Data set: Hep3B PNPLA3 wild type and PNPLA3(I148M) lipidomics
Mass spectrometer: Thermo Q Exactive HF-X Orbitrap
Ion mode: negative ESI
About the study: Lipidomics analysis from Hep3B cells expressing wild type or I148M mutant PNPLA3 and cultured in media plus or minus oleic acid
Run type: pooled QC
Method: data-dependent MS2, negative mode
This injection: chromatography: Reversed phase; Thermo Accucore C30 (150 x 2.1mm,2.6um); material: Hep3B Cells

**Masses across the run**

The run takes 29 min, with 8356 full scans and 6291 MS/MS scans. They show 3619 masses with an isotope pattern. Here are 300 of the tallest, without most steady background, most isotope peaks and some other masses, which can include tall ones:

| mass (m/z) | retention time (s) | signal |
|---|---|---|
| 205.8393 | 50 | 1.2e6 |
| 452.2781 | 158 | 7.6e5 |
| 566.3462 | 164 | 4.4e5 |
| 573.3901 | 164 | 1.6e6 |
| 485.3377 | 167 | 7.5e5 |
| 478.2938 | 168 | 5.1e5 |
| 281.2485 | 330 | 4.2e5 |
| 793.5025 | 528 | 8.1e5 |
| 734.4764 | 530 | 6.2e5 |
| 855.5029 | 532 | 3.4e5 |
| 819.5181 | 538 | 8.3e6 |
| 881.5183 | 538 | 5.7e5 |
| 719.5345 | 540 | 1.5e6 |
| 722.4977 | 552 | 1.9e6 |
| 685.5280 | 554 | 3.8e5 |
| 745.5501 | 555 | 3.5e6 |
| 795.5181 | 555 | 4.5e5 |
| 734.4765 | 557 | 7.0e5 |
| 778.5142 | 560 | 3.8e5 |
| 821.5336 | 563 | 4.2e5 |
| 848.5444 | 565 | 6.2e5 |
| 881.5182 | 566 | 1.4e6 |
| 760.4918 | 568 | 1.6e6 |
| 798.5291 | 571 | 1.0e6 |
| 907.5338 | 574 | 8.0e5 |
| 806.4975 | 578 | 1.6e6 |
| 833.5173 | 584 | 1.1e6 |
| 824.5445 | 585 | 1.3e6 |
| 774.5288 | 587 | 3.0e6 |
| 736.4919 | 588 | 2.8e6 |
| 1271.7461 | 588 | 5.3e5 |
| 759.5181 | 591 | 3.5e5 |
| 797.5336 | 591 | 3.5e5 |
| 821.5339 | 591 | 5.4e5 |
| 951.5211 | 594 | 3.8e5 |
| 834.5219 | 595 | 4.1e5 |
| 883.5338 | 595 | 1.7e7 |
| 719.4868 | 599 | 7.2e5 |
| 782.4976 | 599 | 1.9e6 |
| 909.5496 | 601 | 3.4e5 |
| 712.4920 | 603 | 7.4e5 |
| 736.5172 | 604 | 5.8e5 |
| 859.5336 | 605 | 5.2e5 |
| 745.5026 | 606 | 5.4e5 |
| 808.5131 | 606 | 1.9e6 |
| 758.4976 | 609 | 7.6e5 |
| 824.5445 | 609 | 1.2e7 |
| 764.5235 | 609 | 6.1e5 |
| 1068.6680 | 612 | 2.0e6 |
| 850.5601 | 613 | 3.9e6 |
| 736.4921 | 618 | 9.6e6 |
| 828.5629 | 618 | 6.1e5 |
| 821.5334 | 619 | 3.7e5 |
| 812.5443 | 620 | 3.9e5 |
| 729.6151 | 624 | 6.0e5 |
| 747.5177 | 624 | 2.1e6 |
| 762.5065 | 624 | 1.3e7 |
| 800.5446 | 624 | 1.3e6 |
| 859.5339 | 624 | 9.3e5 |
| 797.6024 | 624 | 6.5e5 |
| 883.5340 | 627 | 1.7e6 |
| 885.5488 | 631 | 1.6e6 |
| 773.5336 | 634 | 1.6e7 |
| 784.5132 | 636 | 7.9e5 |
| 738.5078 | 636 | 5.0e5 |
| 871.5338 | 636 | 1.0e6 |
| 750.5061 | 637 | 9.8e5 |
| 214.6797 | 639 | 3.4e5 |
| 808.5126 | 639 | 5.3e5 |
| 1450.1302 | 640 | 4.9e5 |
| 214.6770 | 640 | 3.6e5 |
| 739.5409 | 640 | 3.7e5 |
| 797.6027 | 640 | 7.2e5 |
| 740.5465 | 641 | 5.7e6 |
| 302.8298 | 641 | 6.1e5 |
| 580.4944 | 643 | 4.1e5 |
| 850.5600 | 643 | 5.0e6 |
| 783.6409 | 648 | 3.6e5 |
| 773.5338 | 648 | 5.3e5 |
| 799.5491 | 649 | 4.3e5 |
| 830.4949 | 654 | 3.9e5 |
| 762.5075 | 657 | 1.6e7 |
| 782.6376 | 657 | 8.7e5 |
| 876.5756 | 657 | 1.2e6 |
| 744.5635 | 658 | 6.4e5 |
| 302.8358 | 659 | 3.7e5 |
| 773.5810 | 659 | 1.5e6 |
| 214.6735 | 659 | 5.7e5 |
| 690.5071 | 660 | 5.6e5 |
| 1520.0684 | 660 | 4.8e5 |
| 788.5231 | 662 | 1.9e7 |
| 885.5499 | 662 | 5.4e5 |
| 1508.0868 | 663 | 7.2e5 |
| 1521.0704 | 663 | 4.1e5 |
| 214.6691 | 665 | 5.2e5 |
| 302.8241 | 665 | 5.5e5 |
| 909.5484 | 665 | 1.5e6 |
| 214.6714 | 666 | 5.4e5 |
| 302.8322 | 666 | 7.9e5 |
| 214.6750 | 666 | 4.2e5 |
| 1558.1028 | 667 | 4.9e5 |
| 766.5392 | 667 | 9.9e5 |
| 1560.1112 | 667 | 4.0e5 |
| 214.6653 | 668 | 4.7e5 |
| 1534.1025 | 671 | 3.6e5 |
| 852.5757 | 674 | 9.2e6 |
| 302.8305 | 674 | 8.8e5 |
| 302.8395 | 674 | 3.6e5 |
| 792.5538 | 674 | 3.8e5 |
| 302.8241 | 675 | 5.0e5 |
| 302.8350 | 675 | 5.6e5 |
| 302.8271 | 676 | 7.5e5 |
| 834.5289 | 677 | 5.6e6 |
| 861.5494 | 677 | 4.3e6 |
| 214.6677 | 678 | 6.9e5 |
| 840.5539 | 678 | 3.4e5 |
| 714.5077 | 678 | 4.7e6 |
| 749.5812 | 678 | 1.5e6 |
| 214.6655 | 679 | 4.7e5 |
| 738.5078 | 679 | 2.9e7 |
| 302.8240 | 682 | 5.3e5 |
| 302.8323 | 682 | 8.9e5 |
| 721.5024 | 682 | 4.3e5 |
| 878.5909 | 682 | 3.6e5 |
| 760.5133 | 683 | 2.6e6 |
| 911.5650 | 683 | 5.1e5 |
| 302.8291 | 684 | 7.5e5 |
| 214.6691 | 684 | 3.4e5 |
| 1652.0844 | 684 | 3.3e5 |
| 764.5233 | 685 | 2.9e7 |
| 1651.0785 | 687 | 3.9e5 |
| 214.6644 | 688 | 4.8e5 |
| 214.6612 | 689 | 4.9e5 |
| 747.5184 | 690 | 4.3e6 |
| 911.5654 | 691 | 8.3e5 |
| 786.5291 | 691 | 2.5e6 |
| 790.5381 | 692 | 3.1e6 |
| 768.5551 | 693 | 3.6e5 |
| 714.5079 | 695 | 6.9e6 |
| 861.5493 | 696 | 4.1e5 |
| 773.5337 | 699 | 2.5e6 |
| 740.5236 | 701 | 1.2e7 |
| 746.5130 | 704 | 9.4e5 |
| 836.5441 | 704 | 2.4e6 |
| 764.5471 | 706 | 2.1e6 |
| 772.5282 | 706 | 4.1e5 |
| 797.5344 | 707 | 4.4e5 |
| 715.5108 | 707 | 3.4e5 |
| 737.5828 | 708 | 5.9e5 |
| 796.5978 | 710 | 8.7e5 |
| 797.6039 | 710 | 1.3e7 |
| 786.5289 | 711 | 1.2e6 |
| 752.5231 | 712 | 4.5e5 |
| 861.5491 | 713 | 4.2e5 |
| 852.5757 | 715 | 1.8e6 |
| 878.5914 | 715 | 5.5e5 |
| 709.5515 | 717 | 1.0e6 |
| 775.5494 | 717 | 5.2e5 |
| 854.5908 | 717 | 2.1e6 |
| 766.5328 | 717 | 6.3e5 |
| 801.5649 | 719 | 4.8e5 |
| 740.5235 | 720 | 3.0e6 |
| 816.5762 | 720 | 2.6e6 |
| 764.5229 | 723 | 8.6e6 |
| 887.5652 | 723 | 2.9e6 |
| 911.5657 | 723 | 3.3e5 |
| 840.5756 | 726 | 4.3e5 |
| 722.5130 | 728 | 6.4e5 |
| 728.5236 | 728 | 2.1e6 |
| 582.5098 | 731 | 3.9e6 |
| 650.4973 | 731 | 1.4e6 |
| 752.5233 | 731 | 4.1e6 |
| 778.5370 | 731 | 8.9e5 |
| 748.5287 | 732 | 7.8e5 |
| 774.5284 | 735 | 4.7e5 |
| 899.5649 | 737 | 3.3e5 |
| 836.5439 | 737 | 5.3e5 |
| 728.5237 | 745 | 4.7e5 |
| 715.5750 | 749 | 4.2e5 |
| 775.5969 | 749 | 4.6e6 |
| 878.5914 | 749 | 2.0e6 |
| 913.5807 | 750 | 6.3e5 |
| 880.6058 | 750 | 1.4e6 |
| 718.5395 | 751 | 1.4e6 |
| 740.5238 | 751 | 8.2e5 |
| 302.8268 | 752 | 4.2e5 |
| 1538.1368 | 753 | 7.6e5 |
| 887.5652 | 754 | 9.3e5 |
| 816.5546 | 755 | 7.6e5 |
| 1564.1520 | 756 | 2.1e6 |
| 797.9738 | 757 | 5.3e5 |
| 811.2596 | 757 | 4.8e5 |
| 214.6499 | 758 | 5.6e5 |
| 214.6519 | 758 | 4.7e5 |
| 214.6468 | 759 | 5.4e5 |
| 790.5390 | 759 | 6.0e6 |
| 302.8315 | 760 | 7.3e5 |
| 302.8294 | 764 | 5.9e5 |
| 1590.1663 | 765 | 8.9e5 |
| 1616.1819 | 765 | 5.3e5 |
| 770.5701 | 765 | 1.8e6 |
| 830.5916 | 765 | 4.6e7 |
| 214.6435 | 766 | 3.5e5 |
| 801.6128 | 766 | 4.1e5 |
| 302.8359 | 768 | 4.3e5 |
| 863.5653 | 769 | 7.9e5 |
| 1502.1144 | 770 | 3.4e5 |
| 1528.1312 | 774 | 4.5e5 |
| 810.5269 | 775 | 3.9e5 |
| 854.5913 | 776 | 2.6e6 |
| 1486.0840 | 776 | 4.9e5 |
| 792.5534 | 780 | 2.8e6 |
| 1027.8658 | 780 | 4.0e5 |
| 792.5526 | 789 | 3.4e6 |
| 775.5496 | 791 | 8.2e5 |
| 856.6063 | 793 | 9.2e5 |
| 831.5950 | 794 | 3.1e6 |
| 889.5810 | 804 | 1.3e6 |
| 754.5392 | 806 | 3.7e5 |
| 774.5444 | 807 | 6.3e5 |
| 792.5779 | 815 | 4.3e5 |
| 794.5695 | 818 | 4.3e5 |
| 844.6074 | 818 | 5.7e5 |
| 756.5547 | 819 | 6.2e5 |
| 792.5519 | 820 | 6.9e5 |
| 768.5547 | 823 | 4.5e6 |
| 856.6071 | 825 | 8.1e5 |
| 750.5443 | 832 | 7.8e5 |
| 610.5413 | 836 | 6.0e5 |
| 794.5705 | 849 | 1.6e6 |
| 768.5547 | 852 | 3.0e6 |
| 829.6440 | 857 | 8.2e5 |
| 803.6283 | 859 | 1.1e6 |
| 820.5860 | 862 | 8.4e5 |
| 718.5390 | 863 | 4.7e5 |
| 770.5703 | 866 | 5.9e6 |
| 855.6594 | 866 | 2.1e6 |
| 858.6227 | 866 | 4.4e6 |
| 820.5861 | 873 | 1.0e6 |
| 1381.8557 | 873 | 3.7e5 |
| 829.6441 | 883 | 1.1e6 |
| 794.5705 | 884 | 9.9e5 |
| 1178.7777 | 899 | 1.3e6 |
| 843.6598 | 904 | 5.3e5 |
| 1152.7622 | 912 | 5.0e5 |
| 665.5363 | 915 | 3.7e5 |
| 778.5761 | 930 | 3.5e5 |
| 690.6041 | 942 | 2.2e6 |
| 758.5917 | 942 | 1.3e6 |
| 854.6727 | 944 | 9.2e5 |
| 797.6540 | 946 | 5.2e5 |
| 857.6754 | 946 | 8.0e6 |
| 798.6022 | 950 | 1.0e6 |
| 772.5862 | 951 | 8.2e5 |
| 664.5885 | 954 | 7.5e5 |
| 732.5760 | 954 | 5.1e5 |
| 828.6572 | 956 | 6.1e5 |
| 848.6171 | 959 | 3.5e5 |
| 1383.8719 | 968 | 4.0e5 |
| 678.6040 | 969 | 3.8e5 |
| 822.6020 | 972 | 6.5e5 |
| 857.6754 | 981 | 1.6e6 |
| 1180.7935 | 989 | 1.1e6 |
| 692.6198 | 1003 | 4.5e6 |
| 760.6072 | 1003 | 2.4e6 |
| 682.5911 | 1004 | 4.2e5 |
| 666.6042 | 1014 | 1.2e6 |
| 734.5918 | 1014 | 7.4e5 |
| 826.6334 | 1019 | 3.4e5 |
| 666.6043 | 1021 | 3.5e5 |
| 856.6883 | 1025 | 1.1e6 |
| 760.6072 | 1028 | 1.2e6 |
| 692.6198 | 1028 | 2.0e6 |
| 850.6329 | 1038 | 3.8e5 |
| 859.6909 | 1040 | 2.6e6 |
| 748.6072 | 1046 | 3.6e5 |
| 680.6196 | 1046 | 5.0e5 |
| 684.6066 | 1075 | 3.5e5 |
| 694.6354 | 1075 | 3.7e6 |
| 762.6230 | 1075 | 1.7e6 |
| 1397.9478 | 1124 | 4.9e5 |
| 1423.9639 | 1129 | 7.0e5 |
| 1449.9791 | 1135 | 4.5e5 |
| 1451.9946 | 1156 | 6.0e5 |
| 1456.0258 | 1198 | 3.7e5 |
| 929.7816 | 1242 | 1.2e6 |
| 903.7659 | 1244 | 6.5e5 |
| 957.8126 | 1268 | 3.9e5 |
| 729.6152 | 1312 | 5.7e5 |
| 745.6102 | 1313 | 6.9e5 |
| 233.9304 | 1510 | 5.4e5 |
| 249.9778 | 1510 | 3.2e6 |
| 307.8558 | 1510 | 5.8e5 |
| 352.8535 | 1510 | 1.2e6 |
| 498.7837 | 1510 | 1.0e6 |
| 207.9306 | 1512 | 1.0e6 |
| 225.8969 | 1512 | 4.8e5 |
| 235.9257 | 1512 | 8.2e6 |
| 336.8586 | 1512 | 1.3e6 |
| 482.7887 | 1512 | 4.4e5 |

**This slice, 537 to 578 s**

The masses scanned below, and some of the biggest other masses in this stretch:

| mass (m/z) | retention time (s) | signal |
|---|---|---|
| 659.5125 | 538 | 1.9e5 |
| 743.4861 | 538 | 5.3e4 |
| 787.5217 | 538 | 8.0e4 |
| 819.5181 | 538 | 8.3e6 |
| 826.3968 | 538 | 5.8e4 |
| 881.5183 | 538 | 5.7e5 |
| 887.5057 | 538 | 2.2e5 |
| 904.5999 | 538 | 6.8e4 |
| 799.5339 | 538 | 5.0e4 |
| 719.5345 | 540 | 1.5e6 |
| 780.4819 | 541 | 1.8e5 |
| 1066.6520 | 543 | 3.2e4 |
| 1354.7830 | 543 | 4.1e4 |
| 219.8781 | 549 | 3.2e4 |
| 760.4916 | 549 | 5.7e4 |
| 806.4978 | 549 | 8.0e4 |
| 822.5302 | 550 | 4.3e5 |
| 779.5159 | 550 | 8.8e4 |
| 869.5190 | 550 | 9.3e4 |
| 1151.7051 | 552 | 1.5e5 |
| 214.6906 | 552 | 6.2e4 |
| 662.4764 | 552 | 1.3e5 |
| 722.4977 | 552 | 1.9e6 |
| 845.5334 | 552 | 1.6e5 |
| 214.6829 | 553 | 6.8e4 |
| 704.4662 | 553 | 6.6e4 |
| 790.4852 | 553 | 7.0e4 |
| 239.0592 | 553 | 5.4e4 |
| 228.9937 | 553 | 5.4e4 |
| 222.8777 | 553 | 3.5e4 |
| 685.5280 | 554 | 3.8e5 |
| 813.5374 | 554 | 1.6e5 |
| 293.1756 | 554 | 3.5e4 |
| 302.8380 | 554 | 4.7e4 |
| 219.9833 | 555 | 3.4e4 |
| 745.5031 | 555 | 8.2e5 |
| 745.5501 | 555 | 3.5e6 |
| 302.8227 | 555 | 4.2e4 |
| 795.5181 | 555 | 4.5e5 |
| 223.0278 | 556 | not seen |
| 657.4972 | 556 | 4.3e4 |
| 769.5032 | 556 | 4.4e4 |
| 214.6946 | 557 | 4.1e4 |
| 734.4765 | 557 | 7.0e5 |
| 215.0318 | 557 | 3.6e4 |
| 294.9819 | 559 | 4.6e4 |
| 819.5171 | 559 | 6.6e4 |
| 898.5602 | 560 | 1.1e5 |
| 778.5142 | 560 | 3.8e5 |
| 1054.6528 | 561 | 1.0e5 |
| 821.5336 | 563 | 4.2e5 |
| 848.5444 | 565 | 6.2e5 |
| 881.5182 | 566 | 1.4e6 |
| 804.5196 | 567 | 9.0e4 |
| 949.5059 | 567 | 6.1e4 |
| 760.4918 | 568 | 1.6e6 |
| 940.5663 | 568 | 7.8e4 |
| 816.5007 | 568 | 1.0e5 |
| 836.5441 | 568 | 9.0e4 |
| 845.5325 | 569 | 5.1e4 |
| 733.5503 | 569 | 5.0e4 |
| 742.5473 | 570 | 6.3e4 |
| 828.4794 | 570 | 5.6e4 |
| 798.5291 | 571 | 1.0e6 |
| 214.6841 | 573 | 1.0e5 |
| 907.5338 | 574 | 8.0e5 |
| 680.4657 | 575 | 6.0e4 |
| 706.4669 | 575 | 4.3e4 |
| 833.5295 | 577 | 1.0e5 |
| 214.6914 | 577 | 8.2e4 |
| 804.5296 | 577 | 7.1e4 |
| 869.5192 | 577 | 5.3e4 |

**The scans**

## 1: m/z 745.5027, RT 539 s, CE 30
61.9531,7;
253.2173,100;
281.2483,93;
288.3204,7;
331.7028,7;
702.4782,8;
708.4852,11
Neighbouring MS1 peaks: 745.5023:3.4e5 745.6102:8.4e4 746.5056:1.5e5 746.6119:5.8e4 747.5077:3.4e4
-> Tentative composition C40H74O10P-.
Annotated peaks:
  253.2173 C16H29O2-
  281.2483 C18H33O2-

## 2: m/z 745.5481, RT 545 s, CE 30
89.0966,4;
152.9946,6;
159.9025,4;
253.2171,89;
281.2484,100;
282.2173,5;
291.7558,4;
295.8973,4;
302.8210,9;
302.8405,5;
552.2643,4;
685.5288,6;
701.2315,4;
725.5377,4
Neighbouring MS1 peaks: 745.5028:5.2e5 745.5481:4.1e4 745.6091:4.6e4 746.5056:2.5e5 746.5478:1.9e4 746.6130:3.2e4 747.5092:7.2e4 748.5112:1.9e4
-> A weak lead: SM 34:2;O2, C39H77N2O6P, [M+HCOO]-. This scan alone may not settle the call. (p = 0.69) The spectrum may be mixed.
Annotated peaks:
  253.2171 C16H29O2-
  281.2484 C18H33O2-
  685.5288 C38H74N2O6P- (C2H4O2 lost)

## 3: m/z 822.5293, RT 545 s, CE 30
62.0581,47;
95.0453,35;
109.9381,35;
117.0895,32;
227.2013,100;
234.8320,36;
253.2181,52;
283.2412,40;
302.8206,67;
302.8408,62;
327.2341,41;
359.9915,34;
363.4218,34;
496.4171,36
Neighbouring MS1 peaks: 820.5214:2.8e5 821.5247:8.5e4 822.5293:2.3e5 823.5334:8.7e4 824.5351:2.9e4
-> Likely the lipid PC 36:6 (C44H76NO8P, [M+HCOO]-). Some main peaks are unassigned, so the spectrum may be mixed.

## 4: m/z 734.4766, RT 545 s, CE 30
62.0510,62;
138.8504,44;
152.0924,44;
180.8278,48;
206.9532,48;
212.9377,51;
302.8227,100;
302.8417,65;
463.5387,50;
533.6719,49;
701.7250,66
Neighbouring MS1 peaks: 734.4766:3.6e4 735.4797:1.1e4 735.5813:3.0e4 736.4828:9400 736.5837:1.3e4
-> Composition C41H69NO8P-; not identified further. This scan alone may not settle the call. Some main peaks are unassigned, so the spectrum may be mixed.

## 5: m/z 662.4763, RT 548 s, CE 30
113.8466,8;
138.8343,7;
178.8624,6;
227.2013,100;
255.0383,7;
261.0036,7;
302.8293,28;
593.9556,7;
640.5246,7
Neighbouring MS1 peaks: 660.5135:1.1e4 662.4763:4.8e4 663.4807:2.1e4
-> Tentative composition C35H69NO8P-. (p = 0.74). Likely class: Glycerophospholipids.
Annotated peaks:
  227.2013 C14H27O2-

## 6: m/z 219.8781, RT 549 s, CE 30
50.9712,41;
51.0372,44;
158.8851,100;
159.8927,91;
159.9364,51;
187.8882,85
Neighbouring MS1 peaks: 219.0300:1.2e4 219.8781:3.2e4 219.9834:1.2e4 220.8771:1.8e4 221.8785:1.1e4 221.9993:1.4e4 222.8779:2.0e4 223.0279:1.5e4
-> Reads as inorganic or metal-containing ion. (p = 0.65)

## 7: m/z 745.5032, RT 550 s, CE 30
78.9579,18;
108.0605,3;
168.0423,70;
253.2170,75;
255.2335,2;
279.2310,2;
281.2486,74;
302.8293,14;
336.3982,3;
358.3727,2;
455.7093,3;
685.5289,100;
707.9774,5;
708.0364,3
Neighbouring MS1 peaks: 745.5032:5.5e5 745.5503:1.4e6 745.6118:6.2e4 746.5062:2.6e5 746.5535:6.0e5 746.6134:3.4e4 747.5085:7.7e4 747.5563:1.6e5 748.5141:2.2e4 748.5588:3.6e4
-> Composition C40H74O10P-; not identified further. (p = 0.91) Likely class: Glycerophospholipids. This scan alone may not settle the call. The spectrum may be mixed.
Annotated peaks:
  168.0423 C8H8O4-•
  253.2170 C16H29O2-
  281.2486 C18H33O2-

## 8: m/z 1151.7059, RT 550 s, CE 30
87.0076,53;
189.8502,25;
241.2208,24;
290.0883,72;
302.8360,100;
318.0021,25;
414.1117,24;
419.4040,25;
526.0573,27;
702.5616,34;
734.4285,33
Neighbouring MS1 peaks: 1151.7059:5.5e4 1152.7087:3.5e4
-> Likely formula C57H104N2O21 ([M-H]-, ion C57H103N2O21-).

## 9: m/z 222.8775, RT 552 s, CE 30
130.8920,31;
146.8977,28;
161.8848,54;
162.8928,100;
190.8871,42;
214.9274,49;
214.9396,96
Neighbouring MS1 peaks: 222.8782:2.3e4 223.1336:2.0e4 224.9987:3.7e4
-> Reads as inorganic or metal-containing ion. (p = 0.65)

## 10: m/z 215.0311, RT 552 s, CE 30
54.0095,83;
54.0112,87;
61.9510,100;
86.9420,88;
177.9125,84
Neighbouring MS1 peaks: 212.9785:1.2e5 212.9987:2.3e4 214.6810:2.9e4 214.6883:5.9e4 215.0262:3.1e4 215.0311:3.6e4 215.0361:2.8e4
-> Reads as inorganic or metal-containing ion. (p = 0.65) The spectrum may be mixed.

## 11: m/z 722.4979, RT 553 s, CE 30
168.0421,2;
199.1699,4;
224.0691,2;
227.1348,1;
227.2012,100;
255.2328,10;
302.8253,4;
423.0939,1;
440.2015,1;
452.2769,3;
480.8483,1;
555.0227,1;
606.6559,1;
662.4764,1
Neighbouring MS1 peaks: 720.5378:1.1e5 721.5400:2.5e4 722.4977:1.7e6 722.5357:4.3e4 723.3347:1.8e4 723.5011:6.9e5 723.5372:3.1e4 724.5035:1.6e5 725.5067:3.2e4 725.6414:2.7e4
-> Likely the lipid PC 28:0 (C36H72NO8P, [M+HCOO]-). (p = 0.79).
Annotated peaks:
  227.2012 C14H27O2-
  255.2328 C16H31O2-

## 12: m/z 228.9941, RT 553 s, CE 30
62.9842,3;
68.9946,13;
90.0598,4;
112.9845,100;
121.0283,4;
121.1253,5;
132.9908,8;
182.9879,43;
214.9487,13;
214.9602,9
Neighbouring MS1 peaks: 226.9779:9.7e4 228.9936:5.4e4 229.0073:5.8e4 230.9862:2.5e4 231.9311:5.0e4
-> Tentative composition C4H3F6O4-. This scan alone may not settle the call. (p = 0.81) The spectrum may be mixed.
Annotated peaks:
  112.9845 C2F3O2-
  132.9908 C2HF4O2- (C2H2F2O2 lost)
  182.9879 C3HF6O2- (CH2O2 lost)

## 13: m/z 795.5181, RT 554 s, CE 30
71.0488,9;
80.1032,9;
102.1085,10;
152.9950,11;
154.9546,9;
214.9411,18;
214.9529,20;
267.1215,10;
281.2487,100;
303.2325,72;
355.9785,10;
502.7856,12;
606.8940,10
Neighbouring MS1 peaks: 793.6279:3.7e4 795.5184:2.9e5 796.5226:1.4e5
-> Lipid: PG 18:1_20:4 (C44H77O10P, [M-H]-).
Annotated peaks:
  152.9950 C3H6O5P-
  281.2487 C18H33O2-
  303.2325 C20H31O2-

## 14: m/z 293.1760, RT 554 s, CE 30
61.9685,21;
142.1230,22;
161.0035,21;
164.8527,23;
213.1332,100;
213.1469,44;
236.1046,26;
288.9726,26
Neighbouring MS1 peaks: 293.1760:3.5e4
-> Tentative composition C17H25O4-. Some main peaks are unassigned, so the spectrum may be mixed.

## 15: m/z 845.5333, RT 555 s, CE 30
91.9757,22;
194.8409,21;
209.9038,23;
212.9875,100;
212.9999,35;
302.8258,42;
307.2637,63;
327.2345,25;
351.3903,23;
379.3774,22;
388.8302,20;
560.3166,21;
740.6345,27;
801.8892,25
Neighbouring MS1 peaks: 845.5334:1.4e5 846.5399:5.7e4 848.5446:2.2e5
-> Tentative composition C48H78O10P-. Some main peaks are unassigned, so the spectrum may be mixed.

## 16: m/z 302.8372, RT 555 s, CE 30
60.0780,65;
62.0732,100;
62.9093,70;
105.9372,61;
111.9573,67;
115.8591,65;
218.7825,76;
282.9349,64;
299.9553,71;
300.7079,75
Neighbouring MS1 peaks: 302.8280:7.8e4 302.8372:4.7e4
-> Reads as inorganic or metal-containing ion. (p = 0.65) The spectrum may be mixed.

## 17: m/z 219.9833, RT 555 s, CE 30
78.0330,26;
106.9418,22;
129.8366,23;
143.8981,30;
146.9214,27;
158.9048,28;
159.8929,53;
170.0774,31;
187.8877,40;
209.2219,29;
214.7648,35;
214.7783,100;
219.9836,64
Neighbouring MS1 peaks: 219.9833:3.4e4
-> Reads as inorganic or metal-containing ion. (p = 0.65)

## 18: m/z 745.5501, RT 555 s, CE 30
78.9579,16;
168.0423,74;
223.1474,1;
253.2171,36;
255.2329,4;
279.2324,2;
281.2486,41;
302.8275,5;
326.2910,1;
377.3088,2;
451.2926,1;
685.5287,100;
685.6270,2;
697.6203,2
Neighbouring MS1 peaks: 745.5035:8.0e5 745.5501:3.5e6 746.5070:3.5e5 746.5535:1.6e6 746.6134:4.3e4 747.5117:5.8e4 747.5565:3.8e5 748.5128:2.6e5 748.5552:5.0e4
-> SM 34:2;O2, C39H77N2O6P, [M+HCOO]-; sphingomyelin by its class-specific fragments.
Annotated peaks:
  168.0423 C4H11NO4P-
  253.2171 C16H29O2-
  281.2486 C18H33O2-
  685.5287 C38H74N2O6P- (C2H4O2 lost)

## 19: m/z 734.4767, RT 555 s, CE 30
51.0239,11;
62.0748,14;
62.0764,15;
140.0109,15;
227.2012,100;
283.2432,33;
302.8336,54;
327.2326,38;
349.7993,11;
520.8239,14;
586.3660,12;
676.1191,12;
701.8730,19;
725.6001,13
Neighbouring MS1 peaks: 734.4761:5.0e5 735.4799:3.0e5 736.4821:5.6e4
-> Level 3: PE 14:0_22:6 | C41H70NO8P | [M-H]-.
Annotated peaks:
  51.0239 C4H3-
  140.0109 C2H7NO4P-
  227.2012 C14H27O2-
  283.2432 C21H31-
  327.2326 C22H31O2-
  586.3660 C34H53NO5P-

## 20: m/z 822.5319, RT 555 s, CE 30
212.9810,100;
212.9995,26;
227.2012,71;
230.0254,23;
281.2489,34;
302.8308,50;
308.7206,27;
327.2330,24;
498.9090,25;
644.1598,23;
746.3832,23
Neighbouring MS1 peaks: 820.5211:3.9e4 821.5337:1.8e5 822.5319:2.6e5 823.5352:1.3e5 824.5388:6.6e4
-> A weak lead: PC 36:6, C44H76NO8P, [M+HCOO]-. This scan alone may not settle the call. (p = 0.64).
Annotated peaks:
  212.9810 C4H6O8P-
  227.2012 C14H27O2-
  281.2489 C18H33O2-
  327.2330 C22H31O2-

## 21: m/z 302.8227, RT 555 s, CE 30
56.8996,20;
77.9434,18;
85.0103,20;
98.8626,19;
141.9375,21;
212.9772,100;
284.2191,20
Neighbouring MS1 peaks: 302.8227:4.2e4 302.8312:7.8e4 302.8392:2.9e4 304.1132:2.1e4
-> Reads as inorganic or metal-containing ion. (p = 0.65) The spectrum may be mixed.

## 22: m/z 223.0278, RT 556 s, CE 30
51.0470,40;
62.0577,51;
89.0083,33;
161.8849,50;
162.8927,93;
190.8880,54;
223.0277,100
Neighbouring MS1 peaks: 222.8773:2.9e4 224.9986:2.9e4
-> Reads as inorganic or metal-containing ion. (p = 0.80)

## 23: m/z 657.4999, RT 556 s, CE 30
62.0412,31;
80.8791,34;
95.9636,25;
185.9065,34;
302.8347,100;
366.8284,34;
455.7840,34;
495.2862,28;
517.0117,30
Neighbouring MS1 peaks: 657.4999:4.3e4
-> Reads as inorganic or metal-containing ion. (p = 0.65)

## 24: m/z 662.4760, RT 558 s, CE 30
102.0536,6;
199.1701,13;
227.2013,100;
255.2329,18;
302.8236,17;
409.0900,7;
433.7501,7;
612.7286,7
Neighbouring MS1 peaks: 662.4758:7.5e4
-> Likely formula C35H70NO8P ([M-H]-, ion C35H69NO8P-). (p = 0.94). Likely class: Glycerophospholipids.
Annotated peaks:
  199.1701 C12H23O2-
  227.2013 C14H27O2-
  255.2329 C16H31O2-

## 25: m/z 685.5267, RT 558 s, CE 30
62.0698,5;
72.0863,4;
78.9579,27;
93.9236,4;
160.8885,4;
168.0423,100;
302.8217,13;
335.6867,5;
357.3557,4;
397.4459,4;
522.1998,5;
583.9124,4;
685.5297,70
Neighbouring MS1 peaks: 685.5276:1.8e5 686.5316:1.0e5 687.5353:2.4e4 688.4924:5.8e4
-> Elutes with scan 18, which has this ion among its fragments, so it may be a piece broken off in the ion source. Going by this scan only: Tentative composition C38H74N2O6P-. Another ion of the same compound would help confirm this. (p = 0.65).
Annotated peaks:
  168.0423 C4H11NO4P-
  685.5297 precursor

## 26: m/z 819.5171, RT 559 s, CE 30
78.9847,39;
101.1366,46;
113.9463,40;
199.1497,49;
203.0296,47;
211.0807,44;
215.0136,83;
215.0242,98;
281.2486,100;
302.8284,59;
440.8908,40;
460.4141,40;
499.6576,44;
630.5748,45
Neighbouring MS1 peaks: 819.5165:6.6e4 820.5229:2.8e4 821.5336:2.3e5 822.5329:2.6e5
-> Composition C46H76O10P-; not identified further. This scan alone may not settle the call. Some main peaks are unassigned, so the spectrum may be mixed.

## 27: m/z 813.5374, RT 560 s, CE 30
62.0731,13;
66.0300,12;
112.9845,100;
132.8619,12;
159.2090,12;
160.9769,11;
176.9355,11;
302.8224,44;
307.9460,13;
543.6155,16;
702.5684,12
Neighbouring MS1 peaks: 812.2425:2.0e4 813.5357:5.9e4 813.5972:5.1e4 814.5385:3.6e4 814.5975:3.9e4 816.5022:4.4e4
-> Comes out with scan 18, and the two masses fit one molecule, C39H77N2O6P, as [M+HCOO]- there and [M+HCOO+HCOONa]- here. That would make the ion C41H79N2NaO10P-.

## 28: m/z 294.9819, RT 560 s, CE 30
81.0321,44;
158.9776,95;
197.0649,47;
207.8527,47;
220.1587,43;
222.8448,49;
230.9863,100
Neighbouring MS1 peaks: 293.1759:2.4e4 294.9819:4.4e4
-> Reads as inorganic or metal-containing ion. (p = 0.65)

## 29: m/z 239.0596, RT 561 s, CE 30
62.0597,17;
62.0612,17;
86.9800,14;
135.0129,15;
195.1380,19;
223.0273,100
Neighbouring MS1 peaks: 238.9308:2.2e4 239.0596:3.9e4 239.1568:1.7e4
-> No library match. Tentative formulas, best first: C11H12ClN2O2- 0.18; C8H15O6S- 0.11.

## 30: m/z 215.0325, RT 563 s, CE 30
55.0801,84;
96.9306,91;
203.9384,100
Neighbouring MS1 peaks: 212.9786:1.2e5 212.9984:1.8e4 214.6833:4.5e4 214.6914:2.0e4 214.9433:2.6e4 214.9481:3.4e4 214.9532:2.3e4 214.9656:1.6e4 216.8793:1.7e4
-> Tentative composition C5H12O7P-. Some main peaks are unassigned, so the spectrum may be mixed.

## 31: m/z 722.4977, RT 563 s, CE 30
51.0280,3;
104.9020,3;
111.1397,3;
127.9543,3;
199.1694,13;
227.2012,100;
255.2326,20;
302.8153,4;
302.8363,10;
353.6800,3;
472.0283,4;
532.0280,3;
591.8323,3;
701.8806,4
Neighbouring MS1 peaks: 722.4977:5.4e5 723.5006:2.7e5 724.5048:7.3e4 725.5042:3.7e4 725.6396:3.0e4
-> Tentative composition C37H73NO10P-. This scan alone may not settle the call. (p = 0.83).
Annotated peaks:
  199.1694 C12H23O2-
  227.2012 C14H27O2-
  255.2326 C16H31O2-

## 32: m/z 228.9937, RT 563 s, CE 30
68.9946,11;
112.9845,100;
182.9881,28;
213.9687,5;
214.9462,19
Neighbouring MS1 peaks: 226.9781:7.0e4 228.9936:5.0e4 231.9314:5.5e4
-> Tentative composition C4H3F6O4-.

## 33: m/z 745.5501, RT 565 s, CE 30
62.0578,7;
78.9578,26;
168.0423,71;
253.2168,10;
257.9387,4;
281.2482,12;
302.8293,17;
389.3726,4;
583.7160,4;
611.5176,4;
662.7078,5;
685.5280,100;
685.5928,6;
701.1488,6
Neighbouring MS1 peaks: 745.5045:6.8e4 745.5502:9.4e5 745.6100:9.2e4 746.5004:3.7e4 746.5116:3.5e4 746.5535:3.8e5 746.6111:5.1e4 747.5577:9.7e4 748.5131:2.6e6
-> Lipid: SM 34:2;O2 (C39H77N2O6P, [M+HCOO]-).
Annotated peaks:
  168.0423 C4H11NO4P-
  253.2168 C16H29O2-
  281.2482 C18H33O2-
  611.5176 C37H72O4P-
  685.5280 C38H74N2O6P- (C2H4O2 lost)

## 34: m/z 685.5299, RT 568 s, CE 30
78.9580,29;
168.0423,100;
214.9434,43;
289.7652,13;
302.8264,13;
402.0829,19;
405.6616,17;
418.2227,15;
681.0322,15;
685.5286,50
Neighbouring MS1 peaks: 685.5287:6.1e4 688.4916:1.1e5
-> This mass peaks at the same time as that of scan 18, which has this ion among its fragments, so it may be a piece broken off in the ion source. Without that clue: Tentative composition C38H74N2O6P-. Another ion of the same compound would help confirm this. (p = 0.53).
Annotated peaks:
  78.9580 O3P-
  168.0423 C4H11NO4P-
  418.2227 C19H35N2O6P-•
  685.5286 precursor

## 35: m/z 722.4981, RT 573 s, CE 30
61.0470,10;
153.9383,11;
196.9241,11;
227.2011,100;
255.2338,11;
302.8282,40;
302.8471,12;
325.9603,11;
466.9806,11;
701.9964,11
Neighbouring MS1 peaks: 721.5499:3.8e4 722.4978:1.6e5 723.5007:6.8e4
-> Tentative composition C37H73NO10P-.

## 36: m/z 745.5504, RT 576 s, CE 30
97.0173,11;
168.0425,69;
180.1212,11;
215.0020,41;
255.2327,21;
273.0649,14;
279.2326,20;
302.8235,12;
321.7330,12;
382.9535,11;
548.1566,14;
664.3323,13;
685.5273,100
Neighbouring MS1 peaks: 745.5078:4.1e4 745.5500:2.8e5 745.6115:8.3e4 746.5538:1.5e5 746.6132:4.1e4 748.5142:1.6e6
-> SM 34:2;O2, C39H77N2O6P, [M+HCOO]-; sphingomyelin by its class-specific fragments.
Annotated peaks:
  168.0425 C4H11NO4P-
  255.2327 C16H31O2-
  273.0649 C10H14N2O5P-
  279.2326 C18H31O2-
  685.5273 C38H74N2O6P- (C2H4O2 lost)

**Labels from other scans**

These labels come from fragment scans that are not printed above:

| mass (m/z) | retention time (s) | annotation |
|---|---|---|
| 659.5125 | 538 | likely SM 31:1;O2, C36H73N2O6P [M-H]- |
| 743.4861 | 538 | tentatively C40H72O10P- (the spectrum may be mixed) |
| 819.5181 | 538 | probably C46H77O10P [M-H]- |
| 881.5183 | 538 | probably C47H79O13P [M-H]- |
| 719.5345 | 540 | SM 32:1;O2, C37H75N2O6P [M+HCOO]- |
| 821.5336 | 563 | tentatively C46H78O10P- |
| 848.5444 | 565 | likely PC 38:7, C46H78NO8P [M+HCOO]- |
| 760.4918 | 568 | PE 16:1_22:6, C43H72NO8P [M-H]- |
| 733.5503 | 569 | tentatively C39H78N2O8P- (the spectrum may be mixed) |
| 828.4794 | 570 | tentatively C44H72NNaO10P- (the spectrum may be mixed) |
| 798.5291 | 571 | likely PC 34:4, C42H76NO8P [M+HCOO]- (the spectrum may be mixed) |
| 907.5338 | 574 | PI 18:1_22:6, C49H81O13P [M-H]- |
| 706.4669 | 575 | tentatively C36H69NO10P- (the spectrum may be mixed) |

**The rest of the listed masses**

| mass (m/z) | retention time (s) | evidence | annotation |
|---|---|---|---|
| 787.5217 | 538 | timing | probably [M+HCOO+HCOONa]- of the molecule that gives 719.5345 (SM 32:1;O2) |
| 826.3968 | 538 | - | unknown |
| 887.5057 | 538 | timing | probably [M-H+HCOONa]- of the molecule that gives 819.5181 (C46H77O10P) |
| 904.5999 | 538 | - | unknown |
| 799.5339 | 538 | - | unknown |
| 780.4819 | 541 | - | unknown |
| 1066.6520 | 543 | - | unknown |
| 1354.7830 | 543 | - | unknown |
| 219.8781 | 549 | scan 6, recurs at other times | probably an inorganic or metal-containing ion (perhaps background, or a peak's tail) |
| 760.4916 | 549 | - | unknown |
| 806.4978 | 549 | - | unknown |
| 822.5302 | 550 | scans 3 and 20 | likely PC 36:6, C44H76NO8P [M+HCOO]- (the spectrum may be mixed) |
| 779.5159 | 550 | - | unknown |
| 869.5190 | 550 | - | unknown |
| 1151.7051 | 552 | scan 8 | probably C57H104N2O21 [M-H]- |
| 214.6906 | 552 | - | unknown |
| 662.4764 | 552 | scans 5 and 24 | probably C35H70NO8P [M-H]- |
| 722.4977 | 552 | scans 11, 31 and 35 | likely PC 28:0, C36H72NO8P [M+HCOO]- |
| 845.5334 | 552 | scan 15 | tentatively C48H78O10P- (the spectrum may be mixed) |
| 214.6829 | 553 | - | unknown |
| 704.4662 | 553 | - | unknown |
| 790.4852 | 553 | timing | probably [M+HCOO+HCOONa]- of the molecule that gives 722.4977 (likely PC 28:0) |
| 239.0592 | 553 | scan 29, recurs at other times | unknown (perhaps background, or a peak's tail) |
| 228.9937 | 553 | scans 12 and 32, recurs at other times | tentatively C4H3F6O4- (the spectrum may be mixed) (perhaps background, or a peak's tail) |
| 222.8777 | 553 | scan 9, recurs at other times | probably an inorganic or metal-containing ion (perhaps background, or a peak's tail) |
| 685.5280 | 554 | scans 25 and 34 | tentatively C38H74N2O6P- |
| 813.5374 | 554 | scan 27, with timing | probably [M+HCOO+HCOONa]- of the molecule that gives 745.5501 (SM 34:2;O2) |
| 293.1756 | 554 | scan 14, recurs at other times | tentatively C17H25O4- (the spectrum may be mixed) (perhaps background, or a peak's tail) |
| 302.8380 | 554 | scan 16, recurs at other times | probably an inorganic or metal-containing ion (perhaps background, or a peak's tail) |
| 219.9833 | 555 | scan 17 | probably an inorganic or metal-containing ion |
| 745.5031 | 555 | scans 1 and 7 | tentatively C40H74O10P- |
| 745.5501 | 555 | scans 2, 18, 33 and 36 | SM 34:2;O2, C39H77N2O6P [M+HCOO]- |
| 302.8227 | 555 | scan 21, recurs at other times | probably an inorganic or metal-containing ion (perhaps background, or a peak's tail) |
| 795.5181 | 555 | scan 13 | PG 18:1_20:4 or its isomer BMP, C44H77O10P [M-H]- |
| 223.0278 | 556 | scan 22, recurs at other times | probably an inorganic or metal-containing ion (not in the survey scan, so doubtful) (perhaps background, or a peak's tail) |
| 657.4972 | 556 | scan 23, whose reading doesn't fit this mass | unknown |
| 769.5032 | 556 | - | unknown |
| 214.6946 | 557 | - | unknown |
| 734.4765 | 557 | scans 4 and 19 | PE 14:0_22:6, C41H70NO8P [M-H]- |
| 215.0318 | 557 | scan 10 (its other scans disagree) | probably an inorganic or metal-containing ion |
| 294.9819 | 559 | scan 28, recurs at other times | probably an inorganic or metal-containing ion (perhaps background, or a peak's tail) |
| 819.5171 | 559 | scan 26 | probably C46H76O10P- (the spectrum may be mixed) |
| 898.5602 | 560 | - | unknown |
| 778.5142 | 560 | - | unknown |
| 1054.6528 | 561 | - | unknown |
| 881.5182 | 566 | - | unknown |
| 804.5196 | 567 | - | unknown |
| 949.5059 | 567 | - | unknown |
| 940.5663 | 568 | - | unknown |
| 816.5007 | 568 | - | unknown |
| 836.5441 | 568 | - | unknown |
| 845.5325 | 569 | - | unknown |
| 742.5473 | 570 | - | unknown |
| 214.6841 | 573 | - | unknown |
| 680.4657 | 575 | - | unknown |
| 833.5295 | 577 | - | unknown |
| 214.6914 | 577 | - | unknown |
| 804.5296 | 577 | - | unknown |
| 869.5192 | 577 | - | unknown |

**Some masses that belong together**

- At 538 s, 2 masses probably come from one molecule, C46H77O10P: 819.5181 [M-H]- and 887.5057 [M-H+HCOONa]-.
- At 540 s, 2 masses probably come from one molecule, SM 32:1;O2 (C37H75N2O6P): 719.5345 [M+HCOO]- and 787.5217 [M+HCOO+HCOONa]-.
- At 552 s, 2 masses probably come from one molecule, likely PC 28:0 (C36H72NO8P): 722.4977 [M+HCOO]- and 790.4852 [M+HCOO+HCOONa]-.
- At 555 s, 2 masses probably come from one molecule, SM 34:2;O2 (C39H77N2O6P): 745.5501 [M+HCOO]- and 813.5374 [M+HCOO+HCOONa]-.